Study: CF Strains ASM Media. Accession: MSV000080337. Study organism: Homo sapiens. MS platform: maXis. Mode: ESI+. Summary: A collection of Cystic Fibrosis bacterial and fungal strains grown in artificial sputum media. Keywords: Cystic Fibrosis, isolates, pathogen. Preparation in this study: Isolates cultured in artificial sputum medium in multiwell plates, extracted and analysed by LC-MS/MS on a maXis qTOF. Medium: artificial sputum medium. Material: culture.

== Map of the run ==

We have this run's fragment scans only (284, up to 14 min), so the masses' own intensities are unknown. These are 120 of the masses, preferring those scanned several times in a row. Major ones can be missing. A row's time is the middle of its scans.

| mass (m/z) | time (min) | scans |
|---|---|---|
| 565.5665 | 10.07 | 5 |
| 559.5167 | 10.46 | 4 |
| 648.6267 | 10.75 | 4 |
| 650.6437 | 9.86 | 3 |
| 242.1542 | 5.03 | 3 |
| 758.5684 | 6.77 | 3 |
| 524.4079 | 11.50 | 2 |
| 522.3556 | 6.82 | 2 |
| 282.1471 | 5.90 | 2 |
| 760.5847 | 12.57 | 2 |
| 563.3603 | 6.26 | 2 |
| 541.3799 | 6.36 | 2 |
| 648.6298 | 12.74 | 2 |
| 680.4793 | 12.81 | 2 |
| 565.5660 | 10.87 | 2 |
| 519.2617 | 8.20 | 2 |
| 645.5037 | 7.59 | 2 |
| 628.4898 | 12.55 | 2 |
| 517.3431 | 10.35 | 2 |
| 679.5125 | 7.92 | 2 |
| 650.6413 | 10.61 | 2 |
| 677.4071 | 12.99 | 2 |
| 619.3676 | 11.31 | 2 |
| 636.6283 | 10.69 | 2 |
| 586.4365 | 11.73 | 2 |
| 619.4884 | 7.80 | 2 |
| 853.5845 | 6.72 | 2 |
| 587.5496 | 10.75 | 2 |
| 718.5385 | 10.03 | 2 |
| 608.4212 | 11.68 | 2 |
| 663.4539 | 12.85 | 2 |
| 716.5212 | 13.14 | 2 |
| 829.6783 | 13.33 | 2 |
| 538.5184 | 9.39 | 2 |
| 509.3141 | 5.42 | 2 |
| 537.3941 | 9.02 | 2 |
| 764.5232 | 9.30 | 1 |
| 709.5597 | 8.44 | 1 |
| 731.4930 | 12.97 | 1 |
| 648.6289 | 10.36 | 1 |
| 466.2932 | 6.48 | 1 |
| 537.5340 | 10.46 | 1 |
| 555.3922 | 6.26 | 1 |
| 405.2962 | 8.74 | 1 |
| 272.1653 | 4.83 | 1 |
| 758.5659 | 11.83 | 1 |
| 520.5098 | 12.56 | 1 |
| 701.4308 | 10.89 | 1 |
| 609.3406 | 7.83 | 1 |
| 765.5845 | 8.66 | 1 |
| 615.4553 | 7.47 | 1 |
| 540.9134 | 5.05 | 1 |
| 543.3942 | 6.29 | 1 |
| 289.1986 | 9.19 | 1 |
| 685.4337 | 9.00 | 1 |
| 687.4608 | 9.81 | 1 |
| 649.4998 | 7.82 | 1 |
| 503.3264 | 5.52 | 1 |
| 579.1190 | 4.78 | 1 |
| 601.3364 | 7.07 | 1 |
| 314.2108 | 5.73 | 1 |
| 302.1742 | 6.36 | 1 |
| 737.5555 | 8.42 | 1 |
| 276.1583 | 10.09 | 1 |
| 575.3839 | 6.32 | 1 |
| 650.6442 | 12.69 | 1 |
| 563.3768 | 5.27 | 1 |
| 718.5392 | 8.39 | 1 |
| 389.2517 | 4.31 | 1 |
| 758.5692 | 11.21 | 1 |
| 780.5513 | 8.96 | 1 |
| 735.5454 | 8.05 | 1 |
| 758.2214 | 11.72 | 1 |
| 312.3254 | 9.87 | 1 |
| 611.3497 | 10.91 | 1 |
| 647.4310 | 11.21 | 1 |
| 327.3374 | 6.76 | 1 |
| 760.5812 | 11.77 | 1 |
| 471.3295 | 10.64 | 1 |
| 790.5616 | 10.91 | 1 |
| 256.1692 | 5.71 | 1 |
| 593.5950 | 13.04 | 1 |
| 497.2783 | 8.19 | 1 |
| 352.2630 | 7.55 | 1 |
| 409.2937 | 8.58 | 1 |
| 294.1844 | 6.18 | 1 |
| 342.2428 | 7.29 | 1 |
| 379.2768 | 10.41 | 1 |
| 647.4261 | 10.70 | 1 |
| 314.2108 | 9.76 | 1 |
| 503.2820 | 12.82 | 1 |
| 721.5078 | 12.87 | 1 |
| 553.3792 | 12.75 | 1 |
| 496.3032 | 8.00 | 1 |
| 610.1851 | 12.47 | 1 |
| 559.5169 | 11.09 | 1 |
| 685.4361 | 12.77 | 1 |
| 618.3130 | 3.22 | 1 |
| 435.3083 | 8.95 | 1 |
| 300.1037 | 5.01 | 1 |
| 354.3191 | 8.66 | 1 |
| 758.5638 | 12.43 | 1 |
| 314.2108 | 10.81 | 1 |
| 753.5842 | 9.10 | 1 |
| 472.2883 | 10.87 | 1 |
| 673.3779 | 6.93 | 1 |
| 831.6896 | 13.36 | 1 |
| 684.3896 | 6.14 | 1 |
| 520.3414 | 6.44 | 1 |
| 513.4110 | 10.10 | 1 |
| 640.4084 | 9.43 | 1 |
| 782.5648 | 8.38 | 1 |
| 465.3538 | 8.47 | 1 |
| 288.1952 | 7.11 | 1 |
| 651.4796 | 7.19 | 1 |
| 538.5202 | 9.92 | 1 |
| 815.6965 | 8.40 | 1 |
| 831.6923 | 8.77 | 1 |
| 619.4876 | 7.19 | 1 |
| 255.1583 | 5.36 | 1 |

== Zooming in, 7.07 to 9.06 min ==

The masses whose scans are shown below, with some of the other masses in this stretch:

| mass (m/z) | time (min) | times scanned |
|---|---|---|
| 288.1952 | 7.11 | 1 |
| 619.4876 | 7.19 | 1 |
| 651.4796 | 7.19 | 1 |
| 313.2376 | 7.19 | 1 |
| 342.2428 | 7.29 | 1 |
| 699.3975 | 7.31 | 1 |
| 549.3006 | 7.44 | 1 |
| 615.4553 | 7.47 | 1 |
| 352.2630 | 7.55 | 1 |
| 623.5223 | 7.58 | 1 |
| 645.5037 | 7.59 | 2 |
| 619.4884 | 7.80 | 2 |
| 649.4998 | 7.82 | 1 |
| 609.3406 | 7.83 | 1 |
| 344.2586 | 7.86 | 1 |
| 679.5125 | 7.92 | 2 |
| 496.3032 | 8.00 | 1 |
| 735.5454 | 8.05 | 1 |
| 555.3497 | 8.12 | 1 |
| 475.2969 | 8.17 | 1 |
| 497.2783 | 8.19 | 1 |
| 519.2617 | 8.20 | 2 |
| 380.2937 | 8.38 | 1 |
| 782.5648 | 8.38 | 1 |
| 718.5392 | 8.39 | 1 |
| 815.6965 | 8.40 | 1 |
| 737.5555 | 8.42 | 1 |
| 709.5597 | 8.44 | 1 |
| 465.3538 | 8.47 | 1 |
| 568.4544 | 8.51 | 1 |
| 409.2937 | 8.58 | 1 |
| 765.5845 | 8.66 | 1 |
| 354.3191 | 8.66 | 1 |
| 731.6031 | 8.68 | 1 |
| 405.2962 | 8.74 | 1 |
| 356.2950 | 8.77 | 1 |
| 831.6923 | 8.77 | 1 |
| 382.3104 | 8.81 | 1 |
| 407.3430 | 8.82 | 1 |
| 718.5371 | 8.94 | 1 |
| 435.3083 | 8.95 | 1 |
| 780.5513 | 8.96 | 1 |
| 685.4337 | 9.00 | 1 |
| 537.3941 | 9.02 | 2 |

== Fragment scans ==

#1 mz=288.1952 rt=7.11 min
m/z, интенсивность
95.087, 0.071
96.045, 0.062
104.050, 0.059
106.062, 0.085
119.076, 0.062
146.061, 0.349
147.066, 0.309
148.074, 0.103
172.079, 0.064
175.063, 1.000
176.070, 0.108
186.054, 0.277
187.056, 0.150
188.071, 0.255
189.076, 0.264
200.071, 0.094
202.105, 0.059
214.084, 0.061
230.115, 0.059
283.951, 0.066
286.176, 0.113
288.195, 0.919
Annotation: Composition C18H26NO2+; not identified further. This scan alone may not settle the call.
Annotated peaks: 288.195 C18H26NO2+ precursor | 188.071 C11H10NO2+ | 176.070 C10H10NO2+ | 146.061 C9H8NO+ | 104.050 C7H6N+ | 96.045 C5H6NO+ | 95.087 C7H11+

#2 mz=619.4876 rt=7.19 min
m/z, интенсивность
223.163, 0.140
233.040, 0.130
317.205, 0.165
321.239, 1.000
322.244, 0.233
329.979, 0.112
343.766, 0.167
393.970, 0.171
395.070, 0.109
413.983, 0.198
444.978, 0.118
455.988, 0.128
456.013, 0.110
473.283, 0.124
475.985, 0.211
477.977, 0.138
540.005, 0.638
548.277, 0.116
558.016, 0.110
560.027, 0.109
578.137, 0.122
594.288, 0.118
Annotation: Best ion formula, uncertain: C36H68NaO6+. This scan alone may not settle the call. Much of the strong signal is not assigned to this ion.

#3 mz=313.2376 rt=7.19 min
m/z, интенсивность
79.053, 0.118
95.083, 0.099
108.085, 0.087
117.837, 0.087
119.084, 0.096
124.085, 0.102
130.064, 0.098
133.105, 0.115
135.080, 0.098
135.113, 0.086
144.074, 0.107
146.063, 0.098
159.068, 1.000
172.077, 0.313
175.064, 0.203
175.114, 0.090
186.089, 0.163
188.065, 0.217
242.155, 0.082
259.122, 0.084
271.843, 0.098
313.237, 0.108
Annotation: Best ion formula, uncertain: C18H33O4+. The call may need more than this one scan. Much of the strong signal is not assigned to this ion.

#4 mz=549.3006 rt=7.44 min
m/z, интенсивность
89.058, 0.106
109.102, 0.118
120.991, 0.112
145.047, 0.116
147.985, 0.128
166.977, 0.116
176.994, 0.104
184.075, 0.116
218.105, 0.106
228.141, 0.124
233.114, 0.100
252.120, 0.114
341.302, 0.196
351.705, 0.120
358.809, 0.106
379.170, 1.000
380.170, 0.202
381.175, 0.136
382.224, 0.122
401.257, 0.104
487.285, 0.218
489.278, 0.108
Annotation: Mass differences fit C2H4O2 to 489.278. Fragments with one fitting formula: 109.102 C8H13+.

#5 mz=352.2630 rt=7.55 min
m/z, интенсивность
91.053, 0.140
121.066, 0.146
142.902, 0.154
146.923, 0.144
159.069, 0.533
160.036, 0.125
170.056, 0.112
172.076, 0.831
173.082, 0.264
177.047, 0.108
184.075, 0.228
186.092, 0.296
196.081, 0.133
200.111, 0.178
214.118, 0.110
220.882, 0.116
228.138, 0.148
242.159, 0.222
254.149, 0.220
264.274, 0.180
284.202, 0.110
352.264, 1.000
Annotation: Ion C24H34NO+, likely [M+H]+ of C24H33NO; structure open. Class: Quinolines and derivatives.
Possible structures for C24H33NO [M+H]+ (probability): 2-pentadeca-6,9-dienyl-1H-quinolin-4-one, CCCCCC=CCC=CCCCCCc1cc(=O)c2ccccc2[nH]1 0.45 | 1-methyl-2-[(5Z,8Z)-tetradeca-5,8-dienyl]quinolin-4-one, CCCCCC=CCC=CCCCCc1cc(=O)c2ccccc2n1C 0.04 | none of these 0.51
Annotated peaks: 352.264 C24H34NO+ precursor | 284.202 C19H26NO+ (C5H8 lost) | 228.138 C15H18NO+ | 186.092 C12H12NO+ | 184.075 C12H10NO+ | 172.076 C11H10NO+ | 121.066 C8H9O+ | 91.053 C7H7+

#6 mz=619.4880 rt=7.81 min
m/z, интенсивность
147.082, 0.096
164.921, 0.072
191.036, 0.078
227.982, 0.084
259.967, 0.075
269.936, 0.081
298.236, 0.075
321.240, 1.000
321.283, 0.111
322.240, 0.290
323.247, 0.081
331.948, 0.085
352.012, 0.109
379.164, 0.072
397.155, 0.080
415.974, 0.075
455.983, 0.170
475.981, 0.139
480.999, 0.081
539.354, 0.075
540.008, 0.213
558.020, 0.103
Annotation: Best ion formula, uncertain: C36H68NaO6+. This scan alone may not settle the call.

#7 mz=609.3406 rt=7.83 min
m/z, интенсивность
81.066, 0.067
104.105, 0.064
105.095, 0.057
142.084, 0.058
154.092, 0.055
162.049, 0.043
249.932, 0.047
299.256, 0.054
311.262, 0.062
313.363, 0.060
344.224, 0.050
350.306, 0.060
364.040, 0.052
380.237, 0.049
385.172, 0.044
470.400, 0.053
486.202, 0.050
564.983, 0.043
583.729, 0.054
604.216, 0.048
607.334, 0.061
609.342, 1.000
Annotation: Best ion formula, uncertain: C34H50NaO8+. Another ion of the same compound would help confirm this.

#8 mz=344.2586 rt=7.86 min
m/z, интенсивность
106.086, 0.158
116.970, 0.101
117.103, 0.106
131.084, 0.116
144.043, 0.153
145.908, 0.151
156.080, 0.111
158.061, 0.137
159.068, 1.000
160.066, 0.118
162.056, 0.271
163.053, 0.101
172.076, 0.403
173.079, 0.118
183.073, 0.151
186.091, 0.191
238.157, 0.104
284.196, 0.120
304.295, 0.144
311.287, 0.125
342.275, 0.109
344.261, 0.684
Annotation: Ion C22H34NO2+, likely [M+H]+ of C22H33NO2; structure open. Class: Quinolines and derivatives.
Annotated peaks: 344.261 C22H34NO2+ precursor | 186.091 C12H12NO+ | 172.076 C11H10NO+ | 162.056 C9H8NO2+ | 158.061 C10H8NO+ | 156.080 C11H10N+ | 144.043 C9H6NO+ | 106.086 C4H12NO2+

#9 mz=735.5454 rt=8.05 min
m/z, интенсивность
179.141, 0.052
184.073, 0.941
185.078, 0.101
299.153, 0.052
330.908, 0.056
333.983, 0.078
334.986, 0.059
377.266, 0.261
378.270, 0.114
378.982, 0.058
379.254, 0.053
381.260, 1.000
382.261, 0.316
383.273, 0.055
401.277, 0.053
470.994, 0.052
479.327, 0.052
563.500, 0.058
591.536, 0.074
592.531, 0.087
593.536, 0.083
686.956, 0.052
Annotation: Best ion formula, uncertain: C42H76N2O6P+.
Annotated peaks: 381.260 C29H33+ | 184.073 C5H15NO4P+

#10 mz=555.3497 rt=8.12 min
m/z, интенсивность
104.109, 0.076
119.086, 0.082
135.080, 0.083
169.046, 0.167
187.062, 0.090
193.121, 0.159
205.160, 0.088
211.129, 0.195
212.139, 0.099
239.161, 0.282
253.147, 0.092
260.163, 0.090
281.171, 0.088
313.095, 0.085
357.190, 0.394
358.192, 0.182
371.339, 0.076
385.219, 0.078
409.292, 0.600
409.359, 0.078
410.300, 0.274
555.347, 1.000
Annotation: Best ion formula, uncertain: C28H52NaO9+.
Possible structures for C28H52O9 [M+Na]+ (probability): CCCCCCCCCC(CC(=O)O)OC(=O)CC(CCCCCCC)OC1OC(C)C(O)C(O)C1O 0.07 | CCCCCCCCCC(CC(=O)OC(CCCCCCC)CC(=O)O)OC1OC(C)C(O)C(O)C1O 0.03 | none of these 0.90
Annotated peaks: 555.347 C28H52NaO9+ precursor | 409.292 C22H42NaO5+ | 281.171 C14H26NaO4+ | 239.161 C12H24NaO3+ | 211.129 C10H20NaO3+ | 205.160 C14H21O+ | 135.080 C9H11O+ | 119.086 C9H11+

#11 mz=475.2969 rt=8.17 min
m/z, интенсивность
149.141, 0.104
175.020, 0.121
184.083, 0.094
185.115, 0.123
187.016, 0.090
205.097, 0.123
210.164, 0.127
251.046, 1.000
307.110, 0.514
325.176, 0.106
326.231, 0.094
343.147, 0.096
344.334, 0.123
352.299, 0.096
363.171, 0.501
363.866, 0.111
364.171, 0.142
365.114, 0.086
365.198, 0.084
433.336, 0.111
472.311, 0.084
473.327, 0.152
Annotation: Best ion formula, uncertain: C28H44O4P+. Class: Organic phosphoric acids and derivatives.
Possible structures for C28H43O4P [M+H]+ (probability): CC(C)(C)CC(C)(C)c1ccc(OP(=O)(O)Oc2ccc(C(C)(C)CC(C)(C)C)cc2)cc1 0.29 | bis(4-octylphenyl) hydrogen phosphate, CCCCCCCCc1ccc(OP(=O)(O)Oc2ccc(CCCCCCCC)cc2)cc1 0.07 | bis(4-tert-butylphenyl) 2-ethylhexyl phosphate, CCCCC(CC)COP(=O)(Oc1ccc(C(C)(C)C)cc1)Oc1ccc(C(C)(C)C)cc1 0.06 | bis(2,4-ditert-butylphenyl) hydrogen phosphate, CC(C)(C)c1ccc(OP(=O)(O)Oc2ccc(C(C)(C)C)cc2C(C)(C)C)c(C(C)(C)C)c1 0.06 | 2-hexyldecyl diphenyl phosphate, CCCCCCCCC(CCCCCC)COP(=O)(Oc1ccccc1)Oc1ccccc1 0.05 | none of these 0.47
Annotated peaks: 363.171 C20H28O4P+ | 307.110 C16H20O4P+ | 251.046 C12H12O4P+ | 205.097 C9H18O3P+ | 187.016 C7H8O4P+

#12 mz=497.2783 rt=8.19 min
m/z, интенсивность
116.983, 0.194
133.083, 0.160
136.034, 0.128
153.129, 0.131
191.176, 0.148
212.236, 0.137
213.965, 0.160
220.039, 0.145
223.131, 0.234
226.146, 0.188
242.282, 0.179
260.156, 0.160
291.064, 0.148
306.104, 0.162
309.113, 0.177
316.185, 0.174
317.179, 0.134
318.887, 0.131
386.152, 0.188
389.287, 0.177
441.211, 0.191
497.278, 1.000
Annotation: Best ion formula, uncertain: C28H43NaO4P+. Another ion of the same compound would help confirm this.

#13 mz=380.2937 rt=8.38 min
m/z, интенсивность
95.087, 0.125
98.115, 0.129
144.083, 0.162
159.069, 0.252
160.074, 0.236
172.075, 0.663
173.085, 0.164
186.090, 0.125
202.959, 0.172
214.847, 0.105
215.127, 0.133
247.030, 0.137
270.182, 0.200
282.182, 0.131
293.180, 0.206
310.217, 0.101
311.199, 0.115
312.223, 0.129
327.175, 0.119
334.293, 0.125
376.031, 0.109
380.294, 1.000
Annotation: Best ion formula, uncertain: C26H38NO+. This scan alone may not settle the call.

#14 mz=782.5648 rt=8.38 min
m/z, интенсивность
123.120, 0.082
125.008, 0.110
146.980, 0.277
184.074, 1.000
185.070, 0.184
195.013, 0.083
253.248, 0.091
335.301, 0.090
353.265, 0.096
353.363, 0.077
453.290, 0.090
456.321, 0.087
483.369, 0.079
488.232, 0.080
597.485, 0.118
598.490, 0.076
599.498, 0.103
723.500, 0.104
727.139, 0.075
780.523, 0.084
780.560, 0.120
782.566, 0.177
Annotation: Best ion formula, uncertain: C42H82NNaO8P+. Class: Glycerophospholipids.
Annotated peaks: 723.500 C39H73NaO8P+ (C3H9N lost) | 598.490 C33H70NNaO4P+ | 353.265 C19H38NaO4+

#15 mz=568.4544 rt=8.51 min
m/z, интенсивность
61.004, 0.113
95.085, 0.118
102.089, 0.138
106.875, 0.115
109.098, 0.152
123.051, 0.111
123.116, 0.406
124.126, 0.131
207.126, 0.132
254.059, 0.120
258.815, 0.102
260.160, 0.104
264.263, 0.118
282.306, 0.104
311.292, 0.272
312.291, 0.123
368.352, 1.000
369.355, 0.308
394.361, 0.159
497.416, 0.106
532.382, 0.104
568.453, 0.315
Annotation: Best ion formula, uncertain: C33H62NO6+. This scan alone may not settle the call.

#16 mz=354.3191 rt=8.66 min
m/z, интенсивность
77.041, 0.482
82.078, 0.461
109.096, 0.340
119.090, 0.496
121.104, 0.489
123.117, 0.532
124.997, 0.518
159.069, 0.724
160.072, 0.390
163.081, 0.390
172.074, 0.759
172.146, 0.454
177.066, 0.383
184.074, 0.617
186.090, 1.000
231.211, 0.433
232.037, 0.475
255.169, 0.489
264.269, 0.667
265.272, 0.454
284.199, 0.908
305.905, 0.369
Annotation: Fragments with one fitting formula: 123.117 C9H15+.

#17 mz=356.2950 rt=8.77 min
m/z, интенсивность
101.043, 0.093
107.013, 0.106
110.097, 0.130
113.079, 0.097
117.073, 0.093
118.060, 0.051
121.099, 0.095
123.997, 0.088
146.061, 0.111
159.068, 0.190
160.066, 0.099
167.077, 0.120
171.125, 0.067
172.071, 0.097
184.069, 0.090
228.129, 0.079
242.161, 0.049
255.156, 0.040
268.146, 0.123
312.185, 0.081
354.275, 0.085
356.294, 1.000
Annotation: Fragments with one fitting formula: 110.097 C7H12N+.

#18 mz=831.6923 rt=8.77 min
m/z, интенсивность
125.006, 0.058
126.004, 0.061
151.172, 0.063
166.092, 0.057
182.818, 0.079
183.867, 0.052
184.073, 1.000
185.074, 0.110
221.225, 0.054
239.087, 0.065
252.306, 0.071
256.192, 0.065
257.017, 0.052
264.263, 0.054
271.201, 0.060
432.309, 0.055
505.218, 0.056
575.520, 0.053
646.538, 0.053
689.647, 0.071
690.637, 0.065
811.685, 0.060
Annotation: A weak lead: SM 42:1;O3, C47H95N2O7P, [M+H]+.
Annotated peaks: 432.309 C26H42NO4+ | 271.201 C14H27N2O3+ | 256.192 C14H26NO3+ | 221.225 C16H29+ | 184.073 C5H15NO4P+

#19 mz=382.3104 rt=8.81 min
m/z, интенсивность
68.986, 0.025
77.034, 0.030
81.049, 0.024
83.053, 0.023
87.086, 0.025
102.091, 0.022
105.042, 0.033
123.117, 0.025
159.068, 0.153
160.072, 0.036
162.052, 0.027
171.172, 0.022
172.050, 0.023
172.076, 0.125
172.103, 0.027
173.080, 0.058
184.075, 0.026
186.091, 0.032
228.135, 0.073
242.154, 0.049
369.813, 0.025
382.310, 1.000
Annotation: Best ion formula, uncertain: C26H40NO+.

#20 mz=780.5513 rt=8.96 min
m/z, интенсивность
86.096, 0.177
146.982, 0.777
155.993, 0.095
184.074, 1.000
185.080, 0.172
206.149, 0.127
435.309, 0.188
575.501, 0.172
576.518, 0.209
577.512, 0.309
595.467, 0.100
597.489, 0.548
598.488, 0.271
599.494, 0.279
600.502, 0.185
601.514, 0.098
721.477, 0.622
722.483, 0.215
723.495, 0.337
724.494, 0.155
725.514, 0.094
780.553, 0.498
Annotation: Probably PC 36:5, C44H78NO8P, as [M+H]+.
Annotated peaks: 780.553 C44H79NO8P+ precursor | 725.514 C41H74O8P+ (C3H5N lost) | 724.494 C40H71NO8P+ (C4H8 lost) | 723.495 C41H72O8P+ (C3H7N lost) | 721.477 C41H70O8P+ (C3H9N lost) | 600.502 C38H66NO4+ | 595.467 C32H68O7P+ | 575.501 C37H67O4+ | 435.309 C26H43O5+ | 185.080 C9H13O4+ | 184.074 C5H15NO4P+ | 86.096 C5H12N+

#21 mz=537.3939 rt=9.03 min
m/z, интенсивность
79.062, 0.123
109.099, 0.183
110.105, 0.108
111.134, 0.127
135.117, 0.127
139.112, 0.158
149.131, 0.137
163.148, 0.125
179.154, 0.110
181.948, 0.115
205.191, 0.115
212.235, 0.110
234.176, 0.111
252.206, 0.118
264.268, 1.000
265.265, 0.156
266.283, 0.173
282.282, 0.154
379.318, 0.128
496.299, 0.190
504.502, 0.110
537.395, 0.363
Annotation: Fragments with one fitting formula: 163.148 C12H19+, 135.117 C10H15+.

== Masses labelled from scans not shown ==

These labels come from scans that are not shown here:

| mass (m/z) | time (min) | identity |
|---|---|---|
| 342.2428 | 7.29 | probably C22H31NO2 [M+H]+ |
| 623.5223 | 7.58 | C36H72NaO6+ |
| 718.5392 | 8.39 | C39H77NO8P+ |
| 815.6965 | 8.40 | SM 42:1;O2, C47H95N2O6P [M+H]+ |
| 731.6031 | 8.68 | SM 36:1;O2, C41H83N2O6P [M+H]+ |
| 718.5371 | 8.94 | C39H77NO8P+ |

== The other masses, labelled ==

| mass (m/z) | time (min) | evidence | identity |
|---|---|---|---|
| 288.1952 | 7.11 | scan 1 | probably C18H26NO2+ |
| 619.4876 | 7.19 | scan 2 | tentatively C36H68NaO6+ (the spectrum may be mixed) |
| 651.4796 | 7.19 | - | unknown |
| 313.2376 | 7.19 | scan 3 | tentatively C18H33O4+ (the spectrum may be mixed) |
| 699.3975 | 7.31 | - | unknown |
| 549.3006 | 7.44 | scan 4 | unknown |
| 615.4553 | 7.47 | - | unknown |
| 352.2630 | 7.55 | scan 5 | probably C24H33NO [M+H]+ |
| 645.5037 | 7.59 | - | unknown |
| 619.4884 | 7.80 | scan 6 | tentatively C36H68NaO6+ |
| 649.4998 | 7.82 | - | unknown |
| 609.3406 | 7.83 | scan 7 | tentatively C34H50NaO8+ |
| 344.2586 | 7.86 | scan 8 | probably C22H33NO2 [M+H]+ |
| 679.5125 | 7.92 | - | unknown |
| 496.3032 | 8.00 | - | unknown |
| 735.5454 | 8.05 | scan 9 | tentatively C42H76N2O6P+ |
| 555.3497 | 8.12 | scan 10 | tentatively C28H52NaO9+ |
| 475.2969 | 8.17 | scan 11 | tentatively C28H44O4P+ |
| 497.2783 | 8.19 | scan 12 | tentatively C28H43NaO4P+ |
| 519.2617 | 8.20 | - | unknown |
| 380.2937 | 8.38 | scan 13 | tentatively C26H38NO+ |
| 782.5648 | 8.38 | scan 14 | tentatively C42H82NNaO8P+ |
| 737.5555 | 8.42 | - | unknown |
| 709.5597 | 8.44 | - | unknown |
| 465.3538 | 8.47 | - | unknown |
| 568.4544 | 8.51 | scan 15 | tentatively C33H62NO6+ |
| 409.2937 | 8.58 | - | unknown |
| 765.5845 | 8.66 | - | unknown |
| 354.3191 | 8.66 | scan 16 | unknown |
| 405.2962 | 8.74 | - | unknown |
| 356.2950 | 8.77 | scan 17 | unknown |
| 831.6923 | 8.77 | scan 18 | tentatively SM 42:1;O3, C47H95N2O7P [M+H]+ |
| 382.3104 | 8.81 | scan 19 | tentatively C26H40NO+ |
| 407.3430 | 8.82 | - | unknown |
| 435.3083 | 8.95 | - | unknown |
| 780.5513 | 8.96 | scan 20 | likely PC 36:5, C44H78NO8P [M+H]+ |
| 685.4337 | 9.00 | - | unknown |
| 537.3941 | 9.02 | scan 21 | unknown |